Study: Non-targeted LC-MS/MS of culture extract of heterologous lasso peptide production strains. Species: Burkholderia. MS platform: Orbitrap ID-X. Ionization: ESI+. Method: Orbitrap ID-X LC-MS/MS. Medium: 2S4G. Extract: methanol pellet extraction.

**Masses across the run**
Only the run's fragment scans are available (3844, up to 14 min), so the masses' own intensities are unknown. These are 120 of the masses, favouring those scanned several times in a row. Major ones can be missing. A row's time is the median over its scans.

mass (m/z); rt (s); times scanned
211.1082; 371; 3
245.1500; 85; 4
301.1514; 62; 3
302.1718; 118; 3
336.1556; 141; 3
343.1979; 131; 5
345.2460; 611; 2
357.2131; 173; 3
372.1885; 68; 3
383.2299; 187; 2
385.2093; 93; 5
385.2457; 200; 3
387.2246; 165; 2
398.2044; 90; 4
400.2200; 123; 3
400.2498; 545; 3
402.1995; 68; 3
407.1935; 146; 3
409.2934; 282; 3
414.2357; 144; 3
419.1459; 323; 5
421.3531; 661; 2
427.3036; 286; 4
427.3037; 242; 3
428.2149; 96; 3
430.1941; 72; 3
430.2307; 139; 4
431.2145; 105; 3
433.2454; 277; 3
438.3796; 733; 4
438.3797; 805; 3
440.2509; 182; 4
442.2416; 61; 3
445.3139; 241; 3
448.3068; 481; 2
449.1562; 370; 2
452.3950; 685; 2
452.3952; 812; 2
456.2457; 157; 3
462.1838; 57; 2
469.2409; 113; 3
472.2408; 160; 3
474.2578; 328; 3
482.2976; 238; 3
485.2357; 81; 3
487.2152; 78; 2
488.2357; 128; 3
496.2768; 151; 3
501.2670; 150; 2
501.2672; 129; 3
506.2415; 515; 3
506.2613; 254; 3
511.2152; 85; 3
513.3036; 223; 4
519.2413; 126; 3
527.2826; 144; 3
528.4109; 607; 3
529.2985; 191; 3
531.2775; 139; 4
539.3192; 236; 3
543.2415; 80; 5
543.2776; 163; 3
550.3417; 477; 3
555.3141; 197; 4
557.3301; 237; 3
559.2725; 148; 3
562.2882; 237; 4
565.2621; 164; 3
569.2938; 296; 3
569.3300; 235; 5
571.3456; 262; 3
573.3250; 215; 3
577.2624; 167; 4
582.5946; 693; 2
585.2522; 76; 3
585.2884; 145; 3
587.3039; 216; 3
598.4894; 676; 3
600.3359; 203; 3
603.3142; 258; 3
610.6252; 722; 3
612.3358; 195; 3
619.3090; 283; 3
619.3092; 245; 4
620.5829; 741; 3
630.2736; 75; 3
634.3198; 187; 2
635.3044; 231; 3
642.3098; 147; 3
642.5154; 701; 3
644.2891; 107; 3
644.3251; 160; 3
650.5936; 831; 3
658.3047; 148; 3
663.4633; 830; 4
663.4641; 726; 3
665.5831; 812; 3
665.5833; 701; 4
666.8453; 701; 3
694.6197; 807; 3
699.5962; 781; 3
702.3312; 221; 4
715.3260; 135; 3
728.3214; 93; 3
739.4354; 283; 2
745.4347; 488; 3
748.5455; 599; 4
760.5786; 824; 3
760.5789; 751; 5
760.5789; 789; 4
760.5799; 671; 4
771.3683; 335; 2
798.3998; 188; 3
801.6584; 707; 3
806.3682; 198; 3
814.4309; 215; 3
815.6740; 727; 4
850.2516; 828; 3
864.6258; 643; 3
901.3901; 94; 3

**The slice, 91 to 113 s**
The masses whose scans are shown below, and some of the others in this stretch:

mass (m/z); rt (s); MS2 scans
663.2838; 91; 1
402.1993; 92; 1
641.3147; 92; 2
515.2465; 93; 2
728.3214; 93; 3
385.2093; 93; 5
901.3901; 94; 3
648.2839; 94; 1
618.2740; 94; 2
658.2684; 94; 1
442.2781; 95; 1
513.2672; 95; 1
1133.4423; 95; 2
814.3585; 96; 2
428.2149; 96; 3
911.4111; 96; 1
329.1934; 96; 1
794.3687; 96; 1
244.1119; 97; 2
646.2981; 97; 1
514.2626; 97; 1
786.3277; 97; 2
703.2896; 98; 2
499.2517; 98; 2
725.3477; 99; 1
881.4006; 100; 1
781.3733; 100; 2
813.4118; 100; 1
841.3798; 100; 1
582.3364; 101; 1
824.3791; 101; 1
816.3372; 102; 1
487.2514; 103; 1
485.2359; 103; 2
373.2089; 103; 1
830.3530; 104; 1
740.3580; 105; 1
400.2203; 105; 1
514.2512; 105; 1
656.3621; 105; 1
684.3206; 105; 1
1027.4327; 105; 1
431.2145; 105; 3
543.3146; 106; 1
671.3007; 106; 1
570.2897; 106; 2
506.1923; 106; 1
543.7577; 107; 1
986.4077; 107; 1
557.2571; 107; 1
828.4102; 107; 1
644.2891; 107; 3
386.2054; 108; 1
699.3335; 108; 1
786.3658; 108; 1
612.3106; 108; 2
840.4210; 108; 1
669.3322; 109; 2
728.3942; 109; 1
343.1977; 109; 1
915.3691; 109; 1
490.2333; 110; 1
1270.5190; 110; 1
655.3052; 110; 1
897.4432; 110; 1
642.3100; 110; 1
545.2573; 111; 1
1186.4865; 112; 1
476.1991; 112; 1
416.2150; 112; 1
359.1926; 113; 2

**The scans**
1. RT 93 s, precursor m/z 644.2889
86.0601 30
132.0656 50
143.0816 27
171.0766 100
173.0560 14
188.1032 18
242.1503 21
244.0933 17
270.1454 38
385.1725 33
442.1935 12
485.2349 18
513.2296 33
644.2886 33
Small ions: 173.0560 C6H9N2O4+, 171.0766 C7H11N2O3+, 143.0816 C6H11N2O2+, 132.0656 C5H10NO3+, 86.0601 C4H8NO+. Formula candidates: C25H46N3O16+, score 0.15. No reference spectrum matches.

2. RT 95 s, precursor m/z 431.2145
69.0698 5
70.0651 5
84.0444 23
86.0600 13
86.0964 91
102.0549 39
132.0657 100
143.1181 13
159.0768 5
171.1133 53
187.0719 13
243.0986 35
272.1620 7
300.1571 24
C18H31N4O8+; most likely C18H30N4O8 as [M+H]+. No structure assigned. Likely class: Polypeptides. A better scan would help confirm this.
Assigned peaks: 69.0698: C5H9+; 70.0651: C4H8N+; 84.0444: C4H6NO+; 86.0600: C4H8NO+; 86.0964: C5H12N+; 102.0549: C4H8NO2+; 132.0657: C5H10NO3+; 143.1181: C7H15N2O+; 159.0768: C6H11N2O3+; 171.1133: C8H15N2O2+; 187.0719: C7H11N2O4+; 243.0986: C10H15N2O5+
Chance of each structure for C18H30N4O8 [M+H]+: CC(C)C(N)C(=O)N1CCCC1C(=O)NC(CO)C(=O)NC(CCC(=O)O)C(=O)O (in silico) 17%; not listed 83%

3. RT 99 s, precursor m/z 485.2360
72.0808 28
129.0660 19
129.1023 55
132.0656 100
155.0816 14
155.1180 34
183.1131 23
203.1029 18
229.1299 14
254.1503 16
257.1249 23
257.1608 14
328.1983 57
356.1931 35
C20H33N6O8+; most likely C20H32N6O8 as [M+H]+. No structure assigned. A better scan would help confirm this.
Assigned peaks: 72.0808: C4H10N+; 129.0660: C5H9N2O2+; 129.1023: C6H13N2O+; 132.0656: C5H10NO3+; 155.0816: C7H11N2O2+; 155.1180: C8H15N2O+; 183.1131: C9H15N2O2+; 203.1029: C8H15N2O4+; 229.1299: C9H17N4O3+; 254.1503: C12H20N3O3+; 257.1249: C10H17N4O4+; 257.1608: C11H21N4O3+; 328.1983: C14H26N5O4+; 356.1931: C15H26N5O5+

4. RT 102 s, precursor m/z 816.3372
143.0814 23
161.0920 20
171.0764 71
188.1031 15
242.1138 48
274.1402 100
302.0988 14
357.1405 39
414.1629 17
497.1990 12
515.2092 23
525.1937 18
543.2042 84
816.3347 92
Small ions: 171.0764 C7H11N2O3+, 161.0920 C6H13N2O3+, 143.0814 C6H11N2O2+. Formula: undetermined. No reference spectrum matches.

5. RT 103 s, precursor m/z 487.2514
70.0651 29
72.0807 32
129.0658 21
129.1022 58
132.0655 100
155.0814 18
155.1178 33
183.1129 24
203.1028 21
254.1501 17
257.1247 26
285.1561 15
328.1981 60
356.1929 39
C20H35N6O8+; most likely C20H34N6O8 as [M+H]+. No structure assigned.
Assigned peaks: 70.0651: C4H8N+; 72.0807: C4H10N+; 129.0658: C5H9N2O2+; 129.1022: C6H13N2O+; 132.0655: C5H10NO3+; 155.0814: C7H11N2O2+; 155.1178: C8H15N2O+; 183.1129: C9H15N2O2+; 203.1028: C8H15N2O4+; 254.1501: C12H20N3O3+; 257.1247: C10H17N4O4+; 285.1561: C12H21N4O4+; 328.1981: C14H26N5O4+; 356.1929: C15H26N5O5+

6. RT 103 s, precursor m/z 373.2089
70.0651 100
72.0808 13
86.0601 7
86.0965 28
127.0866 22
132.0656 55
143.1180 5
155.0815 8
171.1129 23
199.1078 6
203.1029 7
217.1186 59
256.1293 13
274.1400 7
C16H29N4O6+; most likely C16H28N4O6 as [M+H]+. No structure assigned. Likely class: Polypeptides.
Assigned peaks: 70.0651: C4H8N+; 72.0808: C4H10N+; 86.0601: C4H8NO+; 86.0965: C5H12N+; 127.0866: C6H11N2O+; 132.0656: C5H10NO3+; 143.1180: C7H15N2O+; 155.0815: C7H11N2O2+; 171.1129: C8H15N2O2+; 199.1078: C9H15N2O3+; 203.1029: C8H15N2O4+; 217.1186: C9H17N2O4+; 256.1293: C11H18N3O4+; 274.1400: C11H20N3O5+ (loss of C5H9NO)
Chance of each structure for C16H28N4O6 [M+H]+: CC(C)C(N)C(=O)NCC(=O)N1CCCC1C(=O)NC(C(=O)O)C(C)O (in silico) 16%; not listed 84%

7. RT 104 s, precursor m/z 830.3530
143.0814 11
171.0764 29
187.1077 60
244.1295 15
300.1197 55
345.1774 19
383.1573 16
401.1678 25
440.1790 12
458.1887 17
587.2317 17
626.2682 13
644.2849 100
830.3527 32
Small ions: 171.0764 C7H11N2O3+, 143.0814 C6H11N2O2+. Formula: undetermined. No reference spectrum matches.

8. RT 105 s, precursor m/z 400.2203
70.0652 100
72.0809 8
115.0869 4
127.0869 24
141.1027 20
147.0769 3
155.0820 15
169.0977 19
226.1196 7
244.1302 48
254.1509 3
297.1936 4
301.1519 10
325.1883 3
C17H30N5O6+; most likely C17H29N5O6 as [M+H]+. No structure assigned.
Assigned peaks: 70.0652: C4H8N+; 72.0809: C4H10N+; 127.0869: C6H11N2O+; 141.1027: C7H13N2O+; 155.0820: C7H11N2O2+; 169.0977: C8H13N2O2+
Chance of each structure for C17H29N5O6 [M+H]+: CC(NC(=O)C1CCCN1C(=O)CNC(=O)C(N)C(C)C)C(=O)NCC(=O)O (in silico) 20%; not listed 80%

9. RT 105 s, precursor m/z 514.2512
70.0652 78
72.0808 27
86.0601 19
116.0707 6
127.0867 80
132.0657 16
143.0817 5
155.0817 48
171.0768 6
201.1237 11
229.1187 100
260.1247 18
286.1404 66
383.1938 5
Small ions: 171.0768 C7H11N2O3+, 155.0817 C7H11N2O2+, 132.0657 C5H10NO3+, 127.0867 C6H11N2O+, 116.0707 C5H10NO2+, 86.0601 C4H8NO+, 72.0808 C4H10N+, 70.0652 C4H8N+. Formula candidates: C22H36N5O9+, score 0.19. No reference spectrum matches.

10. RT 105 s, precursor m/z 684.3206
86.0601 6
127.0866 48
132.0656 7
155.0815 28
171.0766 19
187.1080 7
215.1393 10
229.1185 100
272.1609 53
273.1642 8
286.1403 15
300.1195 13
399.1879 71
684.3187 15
C29H46N7O12+; most likely C29H45N7O12 as [M+H]+. No structure assigned.
Assigned peaks: 86.0601: C4H8NO+; 127.0866: C6H11N2O+; 132.0656: C5H10NO3+; 155.0815: C7H11N2O2+; 171.0766: C7H11N2O3+; 187.1080: C8H15N2O3+; 215.1393: C10H19N2O3+; 229.1185: C10H17N2O4+; 399.1879: C17H27N4O7+; 684.3187: C29H46N7O12+ (precursor)

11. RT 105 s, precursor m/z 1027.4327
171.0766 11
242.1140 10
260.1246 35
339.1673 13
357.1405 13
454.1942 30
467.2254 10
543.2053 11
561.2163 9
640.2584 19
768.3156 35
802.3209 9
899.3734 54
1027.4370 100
Small ions: 171.0766 C7H11N2O3+. Formula: undetermined. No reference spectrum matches.

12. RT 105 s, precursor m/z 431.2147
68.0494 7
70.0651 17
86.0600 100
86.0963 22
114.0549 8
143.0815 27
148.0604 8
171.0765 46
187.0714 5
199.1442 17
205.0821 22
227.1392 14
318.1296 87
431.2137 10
C18H31N4O8+; most likely C18H30N4O8 as [M+H]+. No structure assigned. Likely class: Carboxylic acids and derivatives.
Assigned peaks: 68.0494: C4H6N+; 70.0651: C4H8N+; 86.0600: C4H8NO+; 86.0963: C5H12N+; 114.0549: C5H8NO2+; 143.0815: C6H11N2O2+; 148.0604: C5H10NO4+; 171.0765: C7H11N2O3+; 187.0714: C7H11N2O4+; 199.1442: C10H19N2O2+; 205.0821: C7H13N2O5+; 227.1392: C11H19N2O3+; 318.1296: C12H20N3O7+; 431.2137: C18H31N4O8+ (precursor)
Chance of each structure for C18H30N4O8 [M+H]+: CCC(C)C(N)C(=O)N1CC(O)CC1C(=O)NCC(=O)NC(CCC(=O)O)C(=O)O (in silico) 15%; CC(C)CC(N)C(=O)N1CC(O)CC1C(=O)NCC(=O)NC(CCC(=O)O)C(=O)O (in silico) 4%; not listed 81%

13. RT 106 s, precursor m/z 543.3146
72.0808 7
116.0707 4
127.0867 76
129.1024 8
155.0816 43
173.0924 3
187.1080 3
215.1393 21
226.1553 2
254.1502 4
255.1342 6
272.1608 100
The ion is C24H43N6O8+. Likely class: Polypeptides.
Assigned peaks: 72.0808: C4H10N+; 116.0707: C5H10NO2+; 127.0867: C6H11N2O+; 129.1024: C6H13N2O+; 155.0816: C7H11N2O2+; 215.1393: C10H19N2O3+; 254.1502: C12H20N3O3+; 255.1342: C12H19N2O4+; 272.1608: C12H22N3O4+

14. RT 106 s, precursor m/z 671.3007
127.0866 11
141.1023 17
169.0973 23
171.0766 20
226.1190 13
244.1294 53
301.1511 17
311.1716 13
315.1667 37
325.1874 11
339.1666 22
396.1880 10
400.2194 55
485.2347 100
Small ions: 171.0766 C7H11N2O3+, 169.0973 C8H13N2O2+, 141.1023 C7H13N2O+, 127.0866 C6H11N2O+. Formula: undetermined. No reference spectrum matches.

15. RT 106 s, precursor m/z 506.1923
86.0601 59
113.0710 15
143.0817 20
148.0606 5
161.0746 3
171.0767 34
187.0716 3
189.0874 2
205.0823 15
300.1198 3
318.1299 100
Small ions: 171.0767 C7H11N2O3+, 143.0817 C6H11N2O2+, 113.0710 C5H9N2O+, 86.0601 C4H8NO+. Formula candidates: C19H32N5O9S+, score 0.32. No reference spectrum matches.

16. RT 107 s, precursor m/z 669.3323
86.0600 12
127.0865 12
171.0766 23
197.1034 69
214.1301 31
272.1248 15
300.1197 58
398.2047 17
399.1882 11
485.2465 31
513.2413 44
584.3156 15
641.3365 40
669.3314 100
The ion is best explained as C36H42FN8O4+.
Assigned peaks: 86.0600: C4H8NO+; 127.0865: C6H11N2O+; 171.0766: C7H11N2O3+; 197.1034: C8H13N4O2+; 272.1248: C12H14N7O+; 300.1197: C13H14N7O2+; 513.2413: C29H30FN6O2+; 641.3365: C35H42FN8O3+ (loss of CO); 669.3314: C36H42FN8O4+ (precursor)

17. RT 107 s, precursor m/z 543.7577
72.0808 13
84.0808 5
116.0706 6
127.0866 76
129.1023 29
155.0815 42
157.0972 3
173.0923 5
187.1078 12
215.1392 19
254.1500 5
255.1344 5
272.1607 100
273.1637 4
Small ions: 155.0815 C7H11N2O2+, 129.1023 C6H13N2O+, 127.0866 C6H11N2O+, 116.0706 C5H10NO2+, 84.0808 C5H10N+, 72.0808 C4H10N+. Formula: undetermined. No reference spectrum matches.

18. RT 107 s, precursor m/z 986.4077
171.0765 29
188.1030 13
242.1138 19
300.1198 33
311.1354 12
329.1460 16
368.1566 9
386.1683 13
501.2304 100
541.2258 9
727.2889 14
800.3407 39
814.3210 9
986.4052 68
Small ions: 171.0765 C7H11N2O3+. Formula: undetermined. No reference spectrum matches.

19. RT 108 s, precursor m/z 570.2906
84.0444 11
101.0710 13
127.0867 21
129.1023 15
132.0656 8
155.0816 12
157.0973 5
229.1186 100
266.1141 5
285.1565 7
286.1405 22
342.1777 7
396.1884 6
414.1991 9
C24H40N7O9+; most likely C24H39N7O9 as [M+H]+. No structure assigned. Likely class: Polypeptides.
Assigned peaks: 84.0444: C4H6NO+; 101.0710: C4H9N2O+; 127.0867: C6H11N2O+; 129.1023: C6H13N2O+; 132.0656: C5H10NO3+; 155.0816: C7H11N2O2+; 157.0973: C7H13N2O2+; 229.1186: C10H17N2O4+; 285.1565: C12H21N4O4+; 342.1777: C14H24N5O5+; 396.1884: C17H26N5O6+; 414.1991: C17H28N5O7+

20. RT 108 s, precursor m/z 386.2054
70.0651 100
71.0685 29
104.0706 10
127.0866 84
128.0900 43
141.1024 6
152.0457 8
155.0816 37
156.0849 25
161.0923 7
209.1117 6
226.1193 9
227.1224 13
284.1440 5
Small ions: 161.0923 C6H13N2O3+, 155.0816 C7H11N2O2+, 152.0457 C6H6N3O2+, 141.1024 C7H13N2O+, 127.0866 C6H11N2O+, 104.0706 C4H10NO2+, 70.0651 C4H8N+. Formula: undetermined. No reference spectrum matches.

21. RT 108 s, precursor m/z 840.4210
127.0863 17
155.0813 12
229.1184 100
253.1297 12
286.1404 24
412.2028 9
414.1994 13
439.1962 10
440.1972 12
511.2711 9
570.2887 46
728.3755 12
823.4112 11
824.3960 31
Small ions: 155.0813 C7H11N2O2+, 127.0863 C6H11N2O+. Formula: undetermined. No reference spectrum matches.

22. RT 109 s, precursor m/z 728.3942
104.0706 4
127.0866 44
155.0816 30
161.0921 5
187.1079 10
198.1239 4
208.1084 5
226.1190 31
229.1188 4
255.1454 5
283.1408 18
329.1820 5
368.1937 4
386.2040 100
Small ions: 155.0816 C7H11N2O2+, 127.0866 C6H11N2O+. Formula: undetermined. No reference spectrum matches.

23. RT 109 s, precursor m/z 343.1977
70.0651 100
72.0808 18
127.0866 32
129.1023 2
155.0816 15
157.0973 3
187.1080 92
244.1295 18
C15H27N4O5+; most likely C15H26N4O5 as [M+H]+. No structure assigned. Likely class: Polypeptides.
Assigned peaks: 70.0651: C4H8N+; 72.0808: C4H10N+; 127.0866: C6H11N2O+; 155.0816: C7H11N2O2+; 187.1080: C8H15N2O3+; 244.1295: C10H18N3O4+ (loss of C5H9NO)
Chance of each structure for C15H26N4O5 [M+H]+: CC(NC(=O)C1CCCN1C(=O)CNC(=O)C(N)C(C)C)C(=O)O (in silico) 23%; not listed 77%

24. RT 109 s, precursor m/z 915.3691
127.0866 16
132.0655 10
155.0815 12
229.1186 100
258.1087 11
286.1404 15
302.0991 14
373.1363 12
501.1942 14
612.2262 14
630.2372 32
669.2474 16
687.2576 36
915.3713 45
Small ions: 155.0815 C7H11N2O2+, 132.0655 C5H10NO3+, 127.0866 C6H11N2O+. Formula: undetermined. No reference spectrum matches.

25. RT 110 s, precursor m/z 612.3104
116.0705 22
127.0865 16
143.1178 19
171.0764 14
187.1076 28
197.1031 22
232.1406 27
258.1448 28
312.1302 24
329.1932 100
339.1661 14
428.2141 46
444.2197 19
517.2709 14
Small ions: 171.0764 C7H11N2O3+, 143.1178 C7H15N2O+, 127.0865 C6H11N2O+, 116.0705 C5H10NO2+. Formula: undetermined. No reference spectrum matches.

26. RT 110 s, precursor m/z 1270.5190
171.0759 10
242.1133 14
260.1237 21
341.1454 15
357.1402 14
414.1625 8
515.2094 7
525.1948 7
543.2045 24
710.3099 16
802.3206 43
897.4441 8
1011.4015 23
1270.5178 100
Small ions: 171.0759 C7H11N2O3+. Formula: undetermined. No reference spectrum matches.

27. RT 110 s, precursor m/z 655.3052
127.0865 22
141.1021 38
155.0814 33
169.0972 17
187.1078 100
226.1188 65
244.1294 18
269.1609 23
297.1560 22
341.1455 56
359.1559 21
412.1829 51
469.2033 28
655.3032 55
Small ions: 169.0972 C8H13N2O2+, 155.0814 C7H11N2O2+, 141.1021 C7H13N2O+, 127.0865 C6H11N2O+. Formula candidates: C26H47N4O15+, score 0.17. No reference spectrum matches.

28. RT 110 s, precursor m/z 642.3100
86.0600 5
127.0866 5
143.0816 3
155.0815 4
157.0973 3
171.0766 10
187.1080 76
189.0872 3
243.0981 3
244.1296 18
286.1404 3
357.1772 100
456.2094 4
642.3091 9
C27H44N7O11+; most likely C27H43N7O11 as [M+H]+. No structure assigned.
Assigned peaks: 86.0600: C4H8NO+; 127.0866: C6H11N2O+; 155.0815: C7H11N2O2+; 171.0766: C7H11N2O3+; 187.1080: C8H15N2O3+; 357.1772: C15H25N4O6+; 642.3091: C27H44N7O11+ (precursor)

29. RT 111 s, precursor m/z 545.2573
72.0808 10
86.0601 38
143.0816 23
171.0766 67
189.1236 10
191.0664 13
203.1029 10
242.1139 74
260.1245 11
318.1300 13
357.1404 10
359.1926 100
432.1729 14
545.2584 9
Tentative composition C22H37N6O10+. Another ion of the same compound would help confirm this.
Assigned peaks: 72.0808: C4H10N+; 86.0601: C4H8NO+; 143.0816: C6H11N2O2+; 171.0766: C7H11N2O3+; 189.1236: C8H17N2O3+; 191.0664: C6H11N2O5+; 203.1029: C8H15N2O4+; 242.1139: C10H16N3O4+; 260.1245: C10H18N3O5+; 318.1300: C12H20N3O7+; 357.1404: C14H21N4O7+; 432.1729: C16H26N5O9+; 545.2584: C22H37N6O10+ (precursor)

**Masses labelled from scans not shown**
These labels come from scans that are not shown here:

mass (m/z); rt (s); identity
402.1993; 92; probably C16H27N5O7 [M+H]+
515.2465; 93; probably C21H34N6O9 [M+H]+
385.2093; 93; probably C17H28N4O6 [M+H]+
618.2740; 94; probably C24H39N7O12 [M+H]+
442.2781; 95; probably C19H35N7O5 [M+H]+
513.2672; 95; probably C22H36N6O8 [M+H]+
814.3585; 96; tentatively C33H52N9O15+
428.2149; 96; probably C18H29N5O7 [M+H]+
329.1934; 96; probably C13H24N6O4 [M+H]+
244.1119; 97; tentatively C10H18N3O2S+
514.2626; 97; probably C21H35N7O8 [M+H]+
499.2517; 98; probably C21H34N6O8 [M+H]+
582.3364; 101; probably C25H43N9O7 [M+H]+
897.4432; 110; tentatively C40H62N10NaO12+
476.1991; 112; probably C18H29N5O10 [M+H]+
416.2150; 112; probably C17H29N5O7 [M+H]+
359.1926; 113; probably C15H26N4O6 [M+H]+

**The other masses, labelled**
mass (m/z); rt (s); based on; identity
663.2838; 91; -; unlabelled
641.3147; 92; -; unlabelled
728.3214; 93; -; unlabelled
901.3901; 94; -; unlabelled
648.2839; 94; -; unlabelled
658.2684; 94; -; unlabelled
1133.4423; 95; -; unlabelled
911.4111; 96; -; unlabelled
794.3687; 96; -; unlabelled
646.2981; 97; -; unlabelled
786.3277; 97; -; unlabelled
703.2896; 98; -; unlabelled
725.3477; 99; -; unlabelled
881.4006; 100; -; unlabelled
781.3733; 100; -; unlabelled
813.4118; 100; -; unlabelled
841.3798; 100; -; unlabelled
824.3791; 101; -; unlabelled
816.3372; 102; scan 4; unlabelled
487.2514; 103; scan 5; probably C20H34N6O8 [M+H]+
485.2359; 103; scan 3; probably C20H32N6O8 [M+H]+
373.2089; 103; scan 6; probably C16H28N4O6 [M+H]+
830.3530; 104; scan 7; unlabelled
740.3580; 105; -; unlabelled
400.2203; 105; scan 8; probably C17H29N5O6 [M+H]+
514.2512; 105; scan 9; unlabelled
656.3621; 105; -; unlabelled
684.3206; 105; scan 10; probably C29H45N7O12 [M+H]+
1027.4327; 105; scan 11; unlabelled
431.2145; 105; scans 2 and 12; probably C18H30N4O8 [M+H]+
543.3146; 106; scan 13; C24H43N6O8+
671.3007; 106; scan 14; unlabelled
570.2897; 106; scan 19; probably C24H39N7O9 [M+H]+
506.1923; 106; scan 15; unlabelled
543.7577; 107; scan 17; unlabelled
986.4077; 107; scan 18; unlabelled
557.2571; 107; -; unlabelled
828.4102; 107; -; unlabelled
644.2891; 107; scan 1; unlabelled
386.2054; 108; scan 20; unlabelled
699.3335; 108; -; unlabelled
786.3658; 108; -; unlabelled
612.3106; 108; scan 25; unlabelled
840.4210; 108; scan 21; unlabelled
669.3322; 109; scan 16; C36H42FN8O4+
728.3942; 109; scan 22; unlabelled
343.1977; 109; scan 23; probably C15H26N4O5 [M+H]+
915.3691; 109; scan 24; unlabelled
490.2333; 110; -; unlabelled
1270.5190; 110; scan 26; unlabelled
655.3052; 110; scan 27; unlabelled
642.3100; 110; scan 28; probably C27H43N7O11 [M+H]+
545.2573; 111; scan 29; tentatively C22H37N6O10+
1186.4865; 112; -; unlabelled